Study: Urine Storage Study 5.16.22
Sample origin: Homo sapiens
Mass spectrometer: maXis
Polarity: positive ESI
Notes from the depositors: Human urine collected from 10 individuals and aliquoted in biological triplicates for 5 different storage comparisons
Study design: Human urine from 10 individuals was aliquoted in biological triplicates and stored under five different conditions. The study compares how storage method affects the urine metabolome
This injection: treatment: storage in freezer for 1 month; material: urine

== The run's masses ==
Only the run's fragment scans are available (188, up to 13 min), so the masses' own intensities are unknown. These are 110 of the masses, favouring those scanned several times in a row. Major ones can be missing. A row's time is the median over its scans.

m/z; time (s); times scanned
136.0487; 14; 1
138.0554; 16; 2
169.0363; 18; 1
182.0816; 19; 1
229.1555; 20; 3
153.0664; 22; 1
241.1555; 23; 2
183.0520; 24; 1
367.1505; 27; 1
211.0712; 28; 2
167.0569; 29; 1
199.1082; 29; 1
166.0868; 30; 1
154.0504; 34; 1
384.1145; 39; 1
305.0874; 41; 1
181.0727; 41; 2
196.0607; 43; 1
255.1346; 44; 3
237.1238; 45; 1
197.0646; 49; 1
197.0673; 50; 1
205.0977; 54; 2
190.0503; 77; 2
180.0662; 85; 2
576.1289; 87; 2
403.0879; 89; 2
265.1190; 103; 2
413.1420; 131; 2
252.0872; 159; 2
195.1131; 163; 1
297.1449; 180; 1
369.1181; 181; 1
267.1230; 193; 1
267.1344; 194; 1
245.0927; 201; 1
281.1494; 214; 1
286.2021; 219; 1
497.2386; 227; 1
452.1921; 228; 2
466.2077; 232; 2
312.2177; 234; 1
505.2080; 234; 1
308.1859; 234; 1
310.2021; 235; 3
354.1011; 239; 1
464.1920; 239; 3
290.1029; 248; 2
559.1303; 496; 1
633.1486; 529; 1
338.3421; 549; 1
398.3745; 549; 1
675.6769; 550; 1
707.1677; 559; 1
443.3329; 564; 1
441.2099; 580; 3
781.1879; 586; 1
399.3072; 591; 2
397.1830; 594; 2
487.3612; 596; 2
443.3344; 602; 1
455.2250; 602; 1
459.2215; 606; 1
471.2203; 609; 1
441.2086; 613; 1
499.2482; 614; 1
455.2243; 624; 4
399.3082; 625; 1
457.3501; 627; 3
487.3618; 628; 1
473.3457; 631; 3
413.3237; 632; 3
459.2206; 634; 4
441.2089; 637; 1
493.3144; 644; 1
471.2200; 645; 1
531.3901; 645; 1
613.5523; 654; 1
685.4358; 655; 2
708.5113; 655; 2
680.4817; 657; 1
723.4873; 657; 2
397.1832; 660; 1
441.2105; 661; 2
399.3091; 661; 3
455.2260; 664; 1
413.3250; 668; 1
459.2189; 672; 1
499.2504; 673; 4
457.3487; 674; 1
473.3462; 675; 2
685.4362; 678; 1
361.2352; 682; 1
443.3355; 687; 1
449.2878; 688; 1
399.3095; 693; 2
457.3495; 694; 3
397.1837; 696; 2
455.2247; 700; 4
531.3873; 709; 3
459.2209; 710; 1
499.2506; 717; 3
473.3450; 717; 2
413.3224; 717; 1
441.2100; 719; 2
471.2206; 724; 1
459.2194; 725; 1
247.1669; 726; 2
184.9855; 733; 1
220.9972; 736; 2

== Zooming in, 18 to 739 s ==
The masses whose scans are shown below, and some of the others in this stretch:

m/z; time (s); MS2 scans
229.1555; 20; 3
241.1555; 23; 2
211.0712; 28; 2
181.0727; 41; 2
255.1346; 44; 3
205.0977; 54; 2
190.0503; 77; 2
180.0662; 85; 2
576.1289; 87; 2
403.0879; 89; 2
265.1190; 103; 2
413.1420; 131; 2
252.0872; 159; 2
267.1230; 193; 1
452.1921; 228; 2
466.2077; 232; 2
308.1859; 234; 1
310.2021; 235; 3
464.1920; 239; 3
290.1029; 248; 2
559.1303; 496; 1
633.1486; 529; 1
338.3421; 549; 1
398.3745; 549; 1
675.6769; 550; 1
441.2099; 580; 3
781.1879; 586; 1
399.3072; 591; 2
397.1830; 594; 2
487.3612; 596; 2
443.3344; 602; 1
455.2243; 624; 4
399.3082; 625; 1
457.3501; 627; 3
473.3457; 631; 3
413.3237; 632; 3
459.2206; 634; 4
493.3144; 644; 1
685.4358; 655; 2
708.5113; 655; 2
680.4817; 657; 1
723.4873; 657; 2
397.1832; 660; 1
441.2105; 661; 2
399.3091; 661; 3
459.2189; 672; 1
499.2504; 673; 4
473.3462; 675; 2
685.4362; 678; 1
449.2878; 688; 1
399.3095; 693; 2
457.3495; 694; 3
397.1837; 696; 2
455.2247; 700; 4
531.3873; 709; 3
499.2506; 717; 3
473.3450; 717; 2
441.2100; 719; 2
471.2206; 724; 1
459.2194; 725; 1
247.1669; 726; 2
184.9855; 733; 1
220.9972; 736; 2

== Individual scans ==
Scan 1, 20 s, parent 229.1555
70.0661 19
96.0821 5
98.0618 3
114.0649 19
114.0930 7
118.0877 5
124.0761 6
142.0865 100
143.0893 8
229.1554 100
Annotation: [M]+ of C11H21N2O3; best candidate, uncertain: Tmap, CC(C(=O)N1CCCC1C(=O)[O-])[N+](C)(C)C. This scan alone may not settle the call. Estimated probability 0.59.
Peak assignments:
- 229.1554 C11H21N2O3+ precursor
- 142.0865 C7H12NO2+ loss of C4H9NO
- 124.0761 C7H10NO+ loss of C4H11NO2
- 118.0877 C5H12NO2+ loss of C6H9NO
- 96.0821 C6H10N+ loss of C5H11NO3
- 70.0661 C4H8N+ loss of C7H13NO3
Possible structures (probability):
- Tmap, CC(C(=O)N1CCCC1C(=O)[O-])[N+](C)(C)C as [M]+, p=59%
- C[N+](C)(C)CCC(=O)N1CCCC1C(=O)O as [M]+ (in silico), p=3%
- none of these, p=38%

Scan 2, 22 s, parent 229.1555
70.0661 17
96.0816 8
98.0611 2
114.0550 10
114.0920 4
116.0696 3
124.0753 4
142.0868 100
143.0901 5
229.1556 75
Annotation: [M]+ of C11H21N2O3; best candidate, uncertain: Tmap, CC(C(=O)N1CCCC1C(=O)[O-])[N+](C)(C)C. Estimated probability 0.69.
Peak assignments:
- 229.1556 C11H21N2O3+ precursor
- 142.0868 C7H12NO2+ loss of C4H9NO
- 124.0753 C7H10NO+ loss of C4H11NO2
- 114.0920 C6H12NO+ loss of C5H9NO2
- 114.0550 C5H8NO2+ loss of C6H13NO
- 96.0816 C6H10N+ loss of C5H11NO3
- 70.0661 C4H8N+ loss of C7H13NO3
Possible structures (probability):
- Tmap, CC(C(=O)N1CCCC1C(=O)[O-])[N+](C)(C)C as [M]+, p=69%
- C[N+](C)(C)CCC(=O)N1CCCC1C(=O)O as [M]+ (in silico), p=3%
- none of these, p=28%

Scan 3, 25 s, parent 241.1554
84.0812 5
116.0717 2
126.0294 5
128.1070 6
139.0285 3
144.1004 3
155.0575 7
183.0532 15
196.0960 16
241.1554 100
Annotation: Ion formula probably C12H21N2O3+. This scan alone may not settle the call.

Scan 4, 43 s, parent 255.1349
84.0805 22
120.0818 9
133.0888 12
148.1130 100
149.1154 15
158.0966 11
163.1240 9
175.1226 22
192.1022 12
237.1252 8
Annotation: Likely formula C12H18N2O4 ([M+H]+, ion C12H19N2O4+). Estimated probability 0.88.
Peak assignments:
- 237.1252 C12H17N2O3+ loss of H2O
- 192.1022 C11H14NO2+ loss of CH5NO2
- 163.1240 C10H15N2+ loss of C2H4O4
- 158.0966 C11H12N+
- 148.1130 C10H14N+ loss of C2H5NO4
- 133.0888 C9H11N+•
- 120.0818 C8H10N+ loss of C4H9NO4
- 84.0805 C5H10N+ loss of C7H9NO4

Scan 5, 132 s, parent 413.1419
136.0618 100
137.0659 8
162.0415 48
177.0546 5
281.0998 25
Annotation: [M+H]+ of C15H20N6O8, probably N6-Threonylcarbamoyladenosine, CC(O)C(NC(=O)Nc1ncnc2c1ncn2C1OC(CO)C(O)C1O)C(=O)O. Estimated probability 0.75. Class: Purine nucleosides.
Peak assignments:
- 177.0546 C10H9O3+
- 162.0415 C6H4N5O+
Possible structures for C15H20N6O8 [M+H]+ (probability):
- N6-Threonylcarbamoyladenosine, CC(O)C(NC(=O)Nc1ncnc2c1ncn2C1OC(CO)C(O)C1O)C(=O)O, p=75%
- none of these, p=25%

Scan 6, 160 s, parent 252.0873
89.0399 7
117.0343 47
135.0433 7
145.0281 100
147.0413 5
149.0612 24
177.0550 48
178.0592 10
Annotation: Ion formula probably C12H14NO5+. The call may need more than this one scan. Estimated probability 0.78.
Peak assignments:
- 177.0550 C10H9O3+ loss of C2H5NO2
- 149.0612 C9H9O2+ loss of C3H5NO3
- 145.0281 C9H5O2+ loss of C3H9NO3
- 117.0343 C8H5O+ loss of C4H9NO4
- 89.0399 C7H5+ loss of C5H9NO5

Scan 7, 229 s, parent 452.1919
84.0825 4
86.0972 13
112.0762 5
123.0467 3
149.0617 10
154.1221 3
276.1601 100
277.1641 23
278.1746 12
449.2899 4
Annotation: Likely formula C22H29NO9 ([M+H]+, ion C22H30NO9+). Estimated probability 0.73. Class: Organooxygen compounds.
Peak assignments:
- 276.1601 C16H22NO3+ loss of C6H8O6
- 112.0762 C6H10NO+
- 86.0972 C5H12N+

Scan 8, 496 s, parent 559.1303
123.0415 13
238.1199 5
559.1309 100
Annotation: Reads as siloxane background ion. This scan alone may not settle the call. Estimated probability 0.93.

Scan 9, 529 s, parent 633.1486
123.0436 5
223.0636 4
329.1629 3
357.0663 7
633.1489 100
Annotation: Reads as siloxane background ion. This scan alone may not settle the call. Estimated probability 0.91.

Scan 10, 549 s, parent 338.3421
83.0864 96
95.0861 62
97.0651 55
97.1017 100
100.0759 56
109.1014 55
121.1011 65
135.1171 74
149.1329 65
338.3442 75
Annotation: Likely formula C22H43NO ([M+H]+, ion C22H44NO+). Estimated probability 0.96. Class: Fatty Acyls.
Peak assignments:
- 338.3442 C22H44NO+ precursor
- 149.1329 C11H17+
- 135.1171 C10H15+
- 121.1011 C9H13+
- 109.1014 C8H13+
- 100.0759 C5H10NO+
- 97.1017 C7H13+
- 97.0651 C6H9O+
- 95.0861 C7H11+
- 83.0864 C6H11+

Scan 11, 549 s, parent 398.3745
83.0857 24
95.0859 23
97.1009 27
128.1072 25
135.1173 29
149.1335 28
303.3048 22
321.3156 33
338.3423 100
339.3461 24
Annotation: Candidate ion formulas, none certain: C23H48N3O2+ 0.13. By mass alone: 149.1335 C11H17+, 135.1173 C10H15+, 128.1072 C7H14NO+, 95.0859 C7H11+, 83.0857 C6H11+.

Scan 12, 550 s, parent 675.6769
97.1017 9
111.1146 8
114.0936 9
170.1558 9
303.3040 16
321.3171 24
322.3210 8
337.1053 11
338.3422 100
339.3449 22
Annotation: Elutes with scan 10, and together they fit one molecule, C22H43NO, as [M+H]+ there and [2M+H]+ here. That would make the ion C44H87N2O2+.
Peak assignments:
- 338.3422 C22H44NO+
- 321.3171 C22H41O+
- 97.1017 C7H13+

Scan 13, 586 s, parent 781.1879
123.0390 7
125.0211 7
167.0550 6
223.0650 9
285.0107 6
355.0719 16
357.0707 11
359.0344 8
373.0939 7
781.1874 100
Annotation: Reads as siloxane background ion. This scan alone may not settle the call. Estimated probability 0.93.

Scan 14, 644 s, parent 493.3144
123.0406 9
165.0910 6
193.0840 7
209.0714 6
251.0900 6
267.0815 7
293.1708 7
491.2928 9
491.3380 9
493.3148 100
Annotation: Ion formula probably C26H46NaO7+. This scan alone may not settle the call.

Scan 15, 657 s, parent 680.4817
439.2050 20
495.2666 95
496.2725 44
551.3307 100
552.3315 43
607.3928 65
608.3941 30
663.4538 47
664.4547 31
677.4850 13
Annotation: [M+NH4]+ of C42H63O4P, probably Tris(2,4-di-tert-butylphenyl)phosphate, CC(C)(C)c1ccc(OP(=O)(Oc2ccc(C(C)(C)C)cc2C(C)(C)C)Oc2ccc(C(C)(C)C)cc2C(C)(C)C)c(C(C)(C)C)c1. Estimated probability 0.79. Class: Organic phosphoric acids and derivatives.
Peak assignments:
- 607.3928 C38H56O4P+ loss of C4H11N
- 551.3307 C34H48O4P+ loss of C8H19N
- 495.2666 C30H40O4P+ loss of C12H27N
- 439.2050 C26H32O4P+
Possible structures for C42H63O4P [M+NH4]+ (probability):
- Tris(2,4-di-tert-butylphenyl)phosphate, CC(C)(C)c1ccc(OP(=O)(Oc2ccc(C(C)(C)C)cc2C(C)(C)C)Oc2ccc(C(C)(C)C)cc2C(C)(C)C)c(C(C)(C)C)c1, p=79%
- none of these, p=21%

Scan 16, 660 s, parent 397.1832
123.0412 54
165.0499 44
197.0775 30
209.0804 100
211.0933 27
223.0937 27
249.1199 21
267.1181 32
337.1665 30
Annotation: Ion formula probably C18H30NaO8+. This scan alone may not settle the call.

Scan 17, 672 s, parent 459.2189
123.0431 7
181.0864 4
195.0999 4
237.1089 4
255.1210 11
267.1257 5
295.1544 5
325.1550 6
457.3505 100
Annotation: Likely magnesium adduct ion: MgC16H38N3O8Cl+. This scan alone may not settle the call. Estimated probability 0.62.

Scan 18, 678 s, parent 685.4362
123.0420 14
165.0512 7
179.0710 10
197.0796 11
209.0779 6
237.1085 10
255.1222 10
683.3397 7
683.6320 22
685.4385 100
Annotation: Reads as siloxane background ion. This scan alone may not settle the call. Estimated probability 0.89.

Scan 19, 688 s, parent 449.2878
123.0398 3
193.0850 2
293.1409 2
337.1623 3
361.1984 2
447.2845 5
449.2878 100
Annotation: Ion formula probably C24H42NaO6+. Another ion of the same compound would help confirm this.

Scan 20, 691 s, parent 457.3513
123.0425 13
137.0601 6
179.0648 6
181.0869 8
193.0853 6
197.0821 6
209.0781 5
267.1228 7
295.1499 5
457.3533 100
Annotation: Ion formula probably C26H49O6+. This scan alone may not settle the call.

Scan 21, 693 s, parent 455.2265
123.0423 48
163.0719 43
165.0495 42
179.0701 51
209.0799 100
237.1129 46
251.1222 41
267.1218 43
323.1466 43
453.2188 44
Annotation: Ion formula probably C21H36NaO9+. The call may need more than this one scan.

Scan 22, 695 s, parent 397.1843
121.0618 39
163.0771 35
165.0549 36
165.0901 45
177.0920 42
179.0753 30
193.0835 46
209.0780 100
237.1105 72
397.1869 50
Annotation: Likely formula C18H30O8 ([M+Na]+, ion C18H30NaO8+). This scan alone may not settle the call. Estimated probability 0.87.
Peak assignments:
- 397.1869 C18H30NaO8+ precursor
- 237.1105 C11H18NaO4+ loss of C7H12O4
- 193.0835 C9H14NaO3+
- 177.0920 C11H13O2+
- 165.0901 C8H14NaO2+
- 165.0549 C9H9O3+

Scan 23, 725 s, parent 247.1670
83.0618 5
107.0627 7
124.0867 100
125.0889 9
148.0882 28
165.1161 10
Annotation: Ion formula probably C12H19N6+. The call may need more than this one scan. Estimated probability 0.73.
Peak assignments:
- 148.0882 C8H10N3+ loss of C4H9N3
- 124.0867 C6H10N3+ loss of C6H9N3

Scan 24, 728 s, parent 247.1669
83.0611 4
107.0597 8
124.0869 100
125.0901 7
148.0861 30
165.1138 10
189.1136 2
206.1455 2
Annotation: Ion formula probably C12H19N6+. Estimated probability 0.74.
Peak assignments:
- 165.1138 C8H13N4+ loss of C4H6N2
- 124.0869 C6H10N3+ loss of C6H9N3

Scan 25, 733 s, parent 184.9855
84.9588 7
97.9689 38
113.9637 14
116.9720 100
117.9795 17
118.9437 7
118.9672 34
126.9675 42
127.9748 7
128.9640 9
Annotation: Reads as inorganic or metal-containing ion. Estimated probability 0.80.

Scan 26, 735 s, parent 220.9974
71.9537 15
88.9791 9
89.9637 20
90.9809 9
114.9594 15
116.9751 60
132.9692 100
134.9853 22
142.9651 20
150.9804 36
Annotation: Reads as inorganic or metal-containing ion. Estimated probability 0.80.

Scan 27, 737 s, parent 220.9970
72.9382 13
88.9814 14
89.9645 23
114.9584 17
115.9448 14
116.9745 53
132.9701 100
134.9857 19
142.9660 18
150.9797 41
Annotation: Reads as inorganic or metal-containing ion. Estimated probability 0.80.

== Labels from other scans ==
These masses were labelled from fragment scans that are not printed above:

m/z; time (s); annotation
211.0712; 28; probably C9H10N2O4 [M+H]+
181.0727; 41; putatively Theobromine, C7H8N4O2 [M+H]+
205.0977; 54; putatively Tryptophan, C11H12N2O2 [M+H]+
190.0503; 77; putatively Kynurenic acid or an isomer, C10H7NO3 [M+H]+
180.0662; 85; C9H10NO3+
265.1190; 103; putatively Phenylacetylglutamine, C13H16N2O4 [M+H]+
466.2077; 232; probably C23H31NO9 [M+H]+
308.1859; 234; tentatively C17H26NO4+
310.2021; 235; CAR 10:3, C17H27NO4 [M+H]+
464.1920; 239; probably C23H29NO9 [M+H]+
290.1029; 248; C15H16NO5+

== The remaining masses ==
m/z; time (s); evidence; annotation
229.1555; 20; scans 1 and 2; tentatively Tmap, C11H21N2O3 [M]+
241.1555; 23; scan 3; tentatively C12H21N2O3+
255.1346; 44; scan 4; probably C12H18N2O4 [M+H]+
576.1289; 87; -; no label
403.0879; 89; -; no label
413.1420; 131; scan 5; likely N6-Threonylcarbamoyladenosine, C15H20N6O8 [M+H]+
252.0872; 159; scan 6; tentatively C12H14NO5+
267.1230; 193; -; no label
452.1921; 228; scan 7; probably C22H29NO9 [M+H]+
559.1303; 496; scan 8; probably a siloxane background ion
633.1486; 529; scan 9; probably a siloxane background ion
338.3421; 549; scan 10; probably C22H43NO [M+H]+
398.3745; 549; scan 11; no label
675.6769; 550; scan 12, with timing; probably [2M+H]+ of the molecule that gives 338.3421 (C22H43NO)
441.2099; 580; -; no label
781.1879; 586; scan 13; probably a siloxane background ion
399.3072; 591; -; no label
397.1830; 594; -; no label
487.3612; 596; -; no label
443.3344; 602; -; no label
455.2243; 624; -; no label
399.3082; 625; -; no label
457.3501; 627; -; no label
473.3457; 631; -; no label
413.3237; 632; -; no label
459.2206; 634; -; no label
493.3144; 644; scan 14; tentatively C26H46NaO7+
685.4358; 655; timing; probably [M+Na]+ of the molecule that gives 680.4817 (likely Tris(2,4-di-tert-butylphenyl)phosphate), usually a lab contaminant
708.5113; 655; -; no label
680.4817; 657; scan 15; likely Tris(2,4-di-tert-butylphenyl)phosphate, C42H63O4P [M+NH4]+, usually a lab contaminant
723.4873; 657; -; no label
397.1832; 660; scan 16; tentatively C18H30NaO8+
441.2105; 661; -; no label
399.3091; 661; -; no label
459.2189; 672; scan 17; probably a magnesium adduct ion
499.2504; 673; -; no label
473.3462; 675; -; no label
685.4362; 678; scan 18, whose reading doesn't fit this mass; no label
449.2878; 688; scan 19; tentatively C24H42NaO6+
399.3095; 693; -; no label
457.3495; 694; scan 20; tentatively C26H49O6+
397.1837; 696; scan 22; probably C18H30O8 [M+Na]+
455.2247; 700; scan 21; tentatively C21H36NaO9+
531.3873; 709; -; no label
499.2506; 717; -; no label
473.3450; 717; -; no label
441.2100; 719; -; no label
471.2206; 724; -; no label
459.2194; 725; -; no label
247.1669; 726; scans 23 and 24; tentatively C12H19N6+
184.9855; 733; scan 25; probably an inorganic or metal-containing ion
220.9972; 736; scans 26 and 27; probably an inorganic or metal-containing ion

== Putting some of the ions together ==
- At 549 s, 2 masses probably come from one molecule, C22H43NO: 338.3421 [M+H]+ and 675.6769 [2M+H]+.
- At 657 s, 2 masses probably come from one molecule, likely Tris(2,4-di-tert-butylphenyl)phosphate (C42H63O4P), usually a lab contaminant: 680.4817 [M+NH4]+ and 685.4358 [M+Na]+.